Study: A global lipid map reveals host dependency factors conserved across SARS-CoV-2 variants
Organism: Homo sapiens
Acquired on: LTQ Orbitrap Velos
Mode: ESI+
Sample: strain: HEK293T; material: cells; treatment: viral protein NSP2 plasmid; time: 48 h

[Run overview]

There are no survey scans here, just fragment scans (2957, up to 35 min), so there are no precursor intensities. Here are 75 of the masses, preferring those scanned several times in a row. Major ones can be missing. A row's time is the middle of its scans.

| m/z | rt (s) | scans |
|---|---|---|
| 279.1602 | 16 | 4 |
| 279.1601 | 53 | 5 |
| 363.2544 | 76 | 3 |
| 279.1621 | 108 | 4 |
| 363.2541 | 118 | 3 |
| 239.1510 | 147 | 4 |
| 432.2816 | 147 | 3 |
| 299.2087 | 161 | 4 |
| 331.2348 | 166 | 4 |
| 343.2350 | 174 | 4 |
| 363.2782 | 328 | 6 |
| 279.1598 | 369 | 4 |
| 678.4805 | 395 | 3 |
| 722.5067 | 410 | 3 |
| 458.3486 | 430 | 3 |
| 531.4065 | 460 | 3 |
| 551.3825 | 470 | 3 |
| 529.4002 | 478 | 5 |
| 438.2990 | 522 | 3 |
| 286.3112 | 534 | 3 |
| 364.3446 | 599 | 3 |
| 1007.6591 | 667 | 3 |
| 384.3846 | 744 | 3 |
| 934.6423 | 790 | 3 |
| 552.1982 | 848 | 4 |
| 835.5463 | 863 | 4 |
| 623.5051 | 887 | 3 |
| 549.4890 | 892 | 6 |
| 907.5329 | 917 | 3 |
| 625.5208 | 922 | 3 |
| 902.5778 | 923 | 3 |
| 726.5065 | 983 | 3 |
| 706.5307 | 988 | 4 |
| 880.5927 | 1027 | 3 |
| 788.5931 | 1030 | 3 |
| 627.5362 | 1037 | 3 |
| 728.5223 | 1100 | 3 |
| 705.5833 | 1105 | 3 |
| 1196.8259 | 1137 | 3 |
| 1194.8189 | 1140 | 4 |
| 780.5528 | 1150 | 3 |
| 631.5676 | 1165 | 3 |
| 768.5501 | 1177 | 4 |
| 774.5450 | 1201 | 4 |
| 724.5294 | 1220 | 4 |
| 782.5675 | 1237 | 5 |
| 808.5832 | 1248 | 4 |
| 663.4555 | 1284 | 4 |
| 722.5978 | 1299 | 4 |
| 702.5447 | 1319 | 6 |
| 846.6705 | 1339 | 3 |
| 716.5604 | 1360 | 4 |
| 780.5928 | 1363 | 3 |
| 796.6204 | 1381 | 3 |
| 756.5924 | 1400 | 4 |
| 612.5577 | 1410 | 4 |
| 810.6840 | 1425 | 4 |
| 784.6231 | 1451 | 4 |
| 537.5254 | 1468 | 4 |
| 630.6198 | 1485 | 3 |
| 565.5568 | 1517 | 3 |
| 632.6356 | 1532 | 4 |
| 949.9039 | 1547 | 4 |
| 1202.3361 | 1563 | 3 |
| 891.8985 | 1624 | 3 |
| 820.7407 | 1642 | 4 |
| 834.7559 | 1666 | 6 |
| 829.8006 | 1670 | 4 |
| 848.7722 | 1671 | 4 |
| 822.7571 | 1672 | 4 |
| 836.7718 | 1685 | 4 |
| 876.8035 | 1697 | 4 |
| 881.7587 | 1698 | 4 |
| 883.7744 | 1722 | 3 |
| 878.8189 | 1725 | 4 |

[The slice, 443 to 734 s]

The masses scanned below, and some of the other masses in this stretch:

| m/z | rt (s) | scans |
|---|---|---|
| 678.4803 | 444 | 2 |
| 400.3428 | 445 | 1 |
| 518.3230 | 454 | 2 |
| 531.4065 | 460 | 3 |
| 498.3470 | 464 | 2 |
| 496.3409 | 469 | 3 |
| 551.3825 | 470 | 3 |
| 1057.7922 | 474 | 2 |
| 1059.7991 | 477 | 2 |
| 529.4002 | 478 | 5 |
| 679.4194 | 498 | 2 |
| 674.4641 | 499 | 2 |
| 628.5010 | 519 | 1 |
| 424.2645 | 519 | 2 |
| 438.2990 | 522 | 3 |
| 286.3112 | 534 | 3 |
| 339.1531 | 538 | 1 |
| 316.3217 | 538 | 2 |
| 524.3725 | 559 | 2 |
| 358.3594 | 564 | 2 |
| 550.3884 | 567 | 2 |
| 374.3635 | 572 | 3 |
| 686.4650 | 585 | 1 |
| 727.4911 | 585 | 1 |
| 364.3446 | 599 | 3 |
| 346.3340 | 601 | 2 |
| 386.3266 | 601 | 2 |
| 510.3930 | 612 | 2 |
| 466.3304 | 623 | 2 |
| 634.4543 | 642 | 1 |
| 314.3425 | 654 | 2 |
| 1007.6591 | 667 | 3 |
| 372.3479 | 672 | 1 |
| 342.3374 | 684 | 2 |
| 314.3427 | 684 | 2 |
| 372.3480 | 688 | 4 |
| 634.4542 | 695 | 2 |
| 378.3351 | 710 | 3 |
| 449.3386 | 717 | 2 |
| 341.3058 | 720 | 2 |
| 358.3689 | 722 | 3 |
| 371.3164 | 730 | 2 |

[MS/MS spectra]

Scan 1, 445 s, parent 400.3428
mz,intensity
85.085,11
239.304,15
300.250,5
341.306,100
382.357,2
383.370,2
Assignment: The ion is C23H46NO4+. (p = 1.00).
Annotated peaks: 341.306 C21H41O3+ (loss of C2H5NO)

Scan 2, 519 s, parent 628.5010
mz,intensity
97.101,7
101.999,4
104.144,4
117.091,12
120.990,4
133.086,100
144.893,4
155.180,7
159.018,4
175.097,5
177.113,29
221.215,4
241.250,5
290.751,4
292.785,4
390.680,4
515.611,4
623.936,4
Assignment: C32H70NO10+; most likely C32H66O10 as [M+NH4]+. No structure assigned. (p = 0.93).
Possible structures for C32H66O10 [M+NH4]+ (probability): CCCCCCCCCCCCCCOCCOCCOCCOCCOCCOCCOCCOCCOCCO, p=0.48; not listed, p=0.52
Annotated peaks: 97.101 C7H13+; 117.091 C6H13O2+; 133.086 C6H13O3+; 155.180 C11H23+; 175.097 C8H15O4+; 177.113 C8H17O4+

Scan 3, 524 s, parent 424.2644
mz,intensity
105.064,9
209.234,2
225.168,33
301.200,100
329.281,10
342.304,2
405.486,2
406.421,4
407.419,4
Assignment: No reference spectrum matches. Tentative formulas, best first: C22H38N3O3S+ 0.11.

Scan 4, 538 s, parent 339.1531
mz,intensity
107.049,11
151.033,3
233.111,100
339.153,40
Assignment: C20H23N2OS+; most likely C20H22N2OS as [M+H]+. No structure assigned. (p = 0.99).
Annotated peaks: 107.049 C7H7O+; 233.111 C13H17N2S+; 339.153 C20H23N2OS+ (precursor)

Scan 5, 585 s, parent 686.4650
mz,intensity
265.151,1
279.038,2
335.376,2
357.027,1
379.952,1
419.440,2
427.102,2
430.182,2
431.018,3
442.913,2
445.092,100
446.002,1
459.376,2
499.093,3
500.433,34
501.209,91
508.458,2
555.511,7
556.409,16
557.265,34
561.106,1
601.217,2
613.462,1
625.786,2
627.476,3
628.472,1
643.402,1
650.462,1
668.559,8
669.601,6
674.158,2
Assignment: The ion is C40H64NO8+. A better scan would help confirm this. Some main peaks are unassigned, so the spectrum may be mixed.

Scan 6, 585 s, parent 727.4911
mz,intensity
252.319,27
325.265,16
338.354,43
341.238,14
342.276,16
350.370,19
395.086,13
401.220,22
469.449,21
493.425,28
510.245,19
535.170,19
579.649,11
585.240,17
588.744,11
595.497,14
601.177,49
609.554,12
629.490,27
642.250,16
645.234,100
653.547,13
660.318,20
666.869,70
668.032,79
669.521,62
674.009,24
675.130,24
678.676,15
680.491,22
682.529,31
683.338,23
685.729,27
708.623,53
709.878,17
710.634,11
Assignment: Ion formula probably C42H67N2O8+. This ion alone may not settle the call. Some main peaks are unassigned, so the spectrum may be mixed.

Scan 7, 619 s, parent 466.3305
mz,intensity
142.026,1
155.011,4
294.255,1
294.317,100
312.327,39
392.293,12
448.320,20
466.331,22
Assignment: C23H49NO6P+; most likely C23H48NO6P as [M+H]+. No structure assigned. (p = 0.98).
Annotated peaks: 155.011 C3H8O5P+; 294.317 C20H40N+; 312.327 C20H42NO+; 392.293 C20H43NO4P+ (loss of C3H6O2); 448.320 C23H47NO5P+ (loss of H2O); 466.331 C23H49NO6P+ (precursor)

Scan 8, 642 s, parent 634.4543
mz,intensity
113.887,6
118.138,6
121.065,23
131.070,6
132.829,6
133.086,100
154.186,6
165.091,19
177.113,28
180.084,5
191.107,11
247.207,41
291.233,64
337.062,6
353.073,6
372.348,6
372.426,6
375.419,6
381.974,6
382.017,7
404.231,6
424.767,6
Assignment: Nonoxynol-9, CCCCCCCCCc1ccc(OCCOCCOCCOCCOCCOCCOCCOCCOCCO)cc1 or a close isomer (C33H60O10, [M+NH4]+). (p = 0.96).
Possible structures for C33H60O10 [M+NH4]+ (probability): Nonoxynol-9, CCCCCCCCCc1ccc(OCCOCCOCCOCCOCCOCCOCCOCCOCCO)cc1, p=0.32; CCC(C)CC(C)(CC)c1ccc(OCCOCCOCCOCCOCCOCCOCCOCCOCCO)cc1, p=0.06; CCC(C)CCC(CC)c1ccc(OCCOCCOCCOCCOCCOCCOCCOCCOCCO)cc1, p=0.05; CCCCCCC(C)(C)c1ccc(OCCOCCOCCOCCOCCOCCOCCOCCOCCO)cc1, p=0.04; not listed, p=0.53
Annotated peaks: 121.065 C8H9O+; 131.070 C6H11O3+; 133.086 C6H13O3+; 165.091 C10H13O2+; 177.113 C8H17O4+; 191.107 C12H15O2+; 247.207 C17H27O+; 291.233 C19H31O2+; 372.348 C22H46NO3+

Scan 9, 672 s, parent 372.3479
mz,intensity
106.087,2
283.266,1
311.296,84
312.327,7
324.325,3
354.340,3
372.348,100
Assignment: The ion is C22H46NO3+. (p = 1.00).
Annotated peaks: 311.296 C20H39O2+ (loss of C2H7NO); 312.327 C20H42NO+ (loss of C2H4O2); 372.348 C22H46NO3+ (precursor)

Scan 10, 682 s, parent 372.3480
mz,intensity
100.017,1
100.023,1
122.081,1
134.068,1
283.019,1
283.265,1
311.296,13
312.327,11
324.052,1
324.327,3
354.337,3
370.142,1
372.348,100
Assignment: C22H46NO3+; most likely C22H45NO3 as [M+H]+. No structure assigned. (p = 0.73).
Annotated peaks: 122.081 C4H12NO3+; 283.265 C18H35O2+ (loss of C4H11NO); 311.296 C20H39O2+ (loss of C2H7NO); 312.327 C20H42NO+ (loss of C2H4O2); 324.327 C21H42NO+ (loss of CH4O2); 354.337 C22H44NO2+ (loss of H2O); 372.348 C22H46NO3+ (precursor)

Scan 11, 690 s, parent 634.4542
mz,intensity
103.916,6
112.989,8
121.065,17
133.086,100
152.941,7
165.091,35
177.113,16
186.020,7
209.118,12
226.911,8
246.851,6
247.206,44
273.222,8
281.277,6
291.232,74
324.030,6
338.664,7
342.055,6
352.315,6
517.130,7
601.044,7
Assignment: Nonoxynol-9, CCCCCCCCCc1ccc(OCCOCCOCCOCCOCCOCCOCCOCCOCCO)cc1 or a close isomer (C33H60O10, [M+NH4]+). (p = 0.96).
Possible structures for C33H60O10 [M+NH4]+ (probability): Nonoxynol-9, CCCCCCCCCc1ccc(OCCOCCOCCOCCOCCOCCOCCOCCOCCO)cc1, p=0.32; CCC(C)CC(C)(CC)c1ccc(OCCOCCOCCOCCOCCOCCOCCOCCOCCO)cc1, p=0.06; CCC(C)CCC(CC)c1ccc(OCCOCCOCCOCCOCCOCCOCCOCCOCCO)cc1, p=0.05; CCCCCCC(C)(C)c1ccc(OCCOCCOCCOCCOCCOCCOCCOCCOCCO)cc1, p=0.04; not listed, p=0.53
Annotated peaks: 121.065 C8H9O+; 133.086 C6H13O3+; 165.091 C10H13O2+; 177.113 C8H17O4+; 209.118 C12H17O3+; 247.206 C17H27O+; 273.222 C19H29O+; 291.232 C19H31O2+

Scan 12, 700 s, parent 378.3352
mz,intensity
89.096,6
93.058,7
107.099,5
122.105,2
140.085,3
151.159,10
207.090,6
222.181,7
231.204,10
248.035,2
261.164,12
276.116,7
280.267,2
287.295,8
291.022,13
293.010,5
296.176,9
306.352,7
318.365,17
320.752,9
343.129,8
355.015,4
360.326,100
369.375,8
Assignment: The ion is C22H45NNaO2+. This ion alone may not settle the call. (p = 0.91).
Annotated peaks: 89.096 C5H13O+; 287.295 C18H39O2+ (loss of C4H6NNa); 360.326 C22H43NNaO+ (loss of H2O)

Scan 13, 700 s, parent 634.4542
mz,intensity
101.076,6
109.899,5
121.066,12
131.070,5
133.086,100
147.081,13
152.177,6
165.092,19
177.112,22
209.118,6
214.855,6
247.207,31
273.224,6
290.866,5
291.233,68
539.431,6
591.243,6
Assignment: Nonoxynol-9, CCCCCCCCCc1ccc(OCCOCCOCCOCCOCCOCCOCCOCCOCCO)cc1 or a close isomer (C33H60O10, [M+NH4]+). (p = 0.99). Likely class: Phenol ethers.
Possible structures for C33H60O10 [M+NH4]+ (probability): Nonoxynol-9, CCCCCCCCCc1ccc(OCCOCCOCCOCCOCCOCCOCCOCCOCCO)cc1, p=0.33; CCC(C)CC(C)(CC)c1ccc(OCCOCCOCCOCCOCCOCCOCCOCCOCCO)cc1, p=0.06; CCC(C)CCC(CC)c1ccc(OCCOCCOCCOCCOCCOCCOCCOCCOCCO)cc1, p=0.05; CCCCCCC(C)(C)c1ccc(OCCOCCOCCOCCOCCOCCOCCOCCOCCO)cc1, p=0.04; not listed, p=0.52
Annotated peaks: 121.066 C8H9O+; 131.070 C6H11O3+; 133.086 C6H13O3+; 147.081 C10H11O+; 165.092 C10H13O2+; 177.112 C8H17O4+; 209.118 C12H17O3+; 247.207 C17H27O+; 291.233 C19H31O2+; 539.431 C32H59O6+ (loss of CH5NO4)

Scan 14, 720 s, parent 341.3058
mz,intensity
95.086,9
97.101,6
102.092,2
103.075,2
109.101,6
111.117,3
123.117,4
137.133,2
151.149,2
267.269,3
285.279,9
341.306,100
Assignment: The ion is C21H41O3+. (p = 1.00).
Annotated peaks: 95.086 C7H11+; 97.101 C7H13+; 103.075 C5H11O2+; 109.101 C8H13+; 111.117 C8H15+; 123.117 C9H15+; 137.133 C10H17+; 151.149 C11H19+; 267.269 C18H35O+ (loss of C3H6O2); 285.279 C18H37O2+ (loss of C3H4O); 341.306 C21H41O3+ (precursor)

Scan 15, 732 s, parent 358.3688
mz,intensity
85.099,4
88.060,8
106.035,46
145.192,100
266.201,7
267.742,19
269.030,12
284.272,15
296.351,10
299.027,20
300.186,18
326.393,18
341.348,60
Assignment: Ion formula probably C22H48NO2+.

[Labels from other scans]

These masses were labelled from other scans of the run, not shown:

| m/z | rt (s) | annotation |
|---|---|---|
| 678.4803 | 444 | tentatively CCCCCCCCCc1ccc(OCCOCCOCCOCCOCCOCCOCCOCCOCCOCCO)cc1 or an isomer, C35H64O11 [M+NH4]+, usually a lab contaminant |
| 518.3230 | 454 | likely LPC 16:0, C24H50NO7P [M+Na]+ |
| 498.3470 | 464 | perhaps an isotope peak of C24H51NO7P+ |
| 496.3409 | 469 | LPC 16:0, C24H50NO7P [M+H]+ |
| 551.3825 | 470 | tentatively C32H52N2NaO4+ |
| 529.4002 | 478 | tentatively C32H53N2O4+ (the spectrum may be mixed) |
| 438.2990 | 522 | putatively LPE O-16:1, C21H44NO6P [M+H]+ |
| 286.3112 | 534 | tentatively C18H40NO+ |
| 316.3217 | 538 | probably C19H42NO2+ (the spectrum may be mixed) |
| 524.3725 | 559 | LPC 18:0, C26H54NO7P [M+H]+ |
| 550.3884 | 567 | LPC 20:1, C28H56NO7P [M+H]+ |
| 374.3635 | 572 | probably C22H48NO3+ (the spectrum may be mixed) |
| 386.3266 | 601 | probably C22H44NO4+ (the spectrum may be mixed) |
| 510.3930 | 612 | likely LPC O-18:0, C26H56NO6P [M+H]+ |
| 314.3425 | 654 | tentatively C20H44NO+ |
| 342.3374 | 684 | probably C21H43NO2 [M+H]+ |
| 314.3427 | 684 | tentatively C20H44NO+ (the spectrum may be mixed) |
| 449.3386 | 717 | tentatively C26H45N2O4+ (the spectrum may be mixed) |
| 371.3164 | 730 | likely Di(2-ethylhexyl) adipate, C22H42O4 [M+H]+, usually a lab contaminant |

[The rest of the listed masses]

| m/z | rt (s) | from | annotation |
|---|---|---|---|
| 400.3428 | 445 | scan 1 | C23H46NO4+ |
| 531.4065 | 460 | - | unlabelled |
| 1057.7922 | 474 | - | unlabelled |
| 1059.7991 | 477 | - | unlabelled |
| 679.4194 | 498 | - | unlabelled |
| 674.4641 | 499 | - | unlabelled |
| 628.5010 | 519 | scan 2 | probably C32H66O10 [M+NH4]+ |
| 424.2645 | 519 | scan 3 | unlabelled |
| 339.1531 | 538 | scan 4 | probably C20H22N2OS [M+H]+ |
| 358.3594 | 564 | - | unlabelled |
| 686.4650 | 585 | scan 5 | probably C40H64NO8+ (the spectrum may be mixed) |
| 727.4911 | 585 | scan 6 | tentatively C42H67N2O8+ (the spectrum may be mixed) |
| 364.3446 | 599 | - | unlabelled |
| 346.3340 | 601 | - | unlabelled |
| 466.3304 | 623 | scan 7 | probably C23H48NO6P [M+H]+ |
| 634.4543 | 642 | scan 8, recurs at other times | Nonoxynol-9 or an isomer, C33H60O10 [M+NH4]+, usually a lab contaminant (perhaps background, or a peak's tail) |
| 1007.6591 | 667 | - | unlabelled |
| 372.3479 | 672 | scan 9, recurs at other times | C22H46NO3+ (perhaps background, or a peak's tail) |
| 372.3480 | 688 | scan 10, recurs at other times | probably C22H45NO3 [M+H]+ (perhaps background, or a peak's tail) |
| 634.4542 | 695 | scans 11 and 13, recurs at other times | Nonoxynol-9 or an isomer, C33H60O10 [M+NH4]+, usually a lab contaminant (perhaps background, or a peak's tail) |
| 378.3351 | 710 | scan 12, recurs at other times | probably C22H45NNaO2+ (perhaps background, or a peak's tail) |
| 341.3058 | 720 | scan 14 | C21H41O3+ |
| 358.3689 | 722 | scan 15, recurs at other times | tentatively C22H48NO2+ (perhaps background, or a peak's tail) |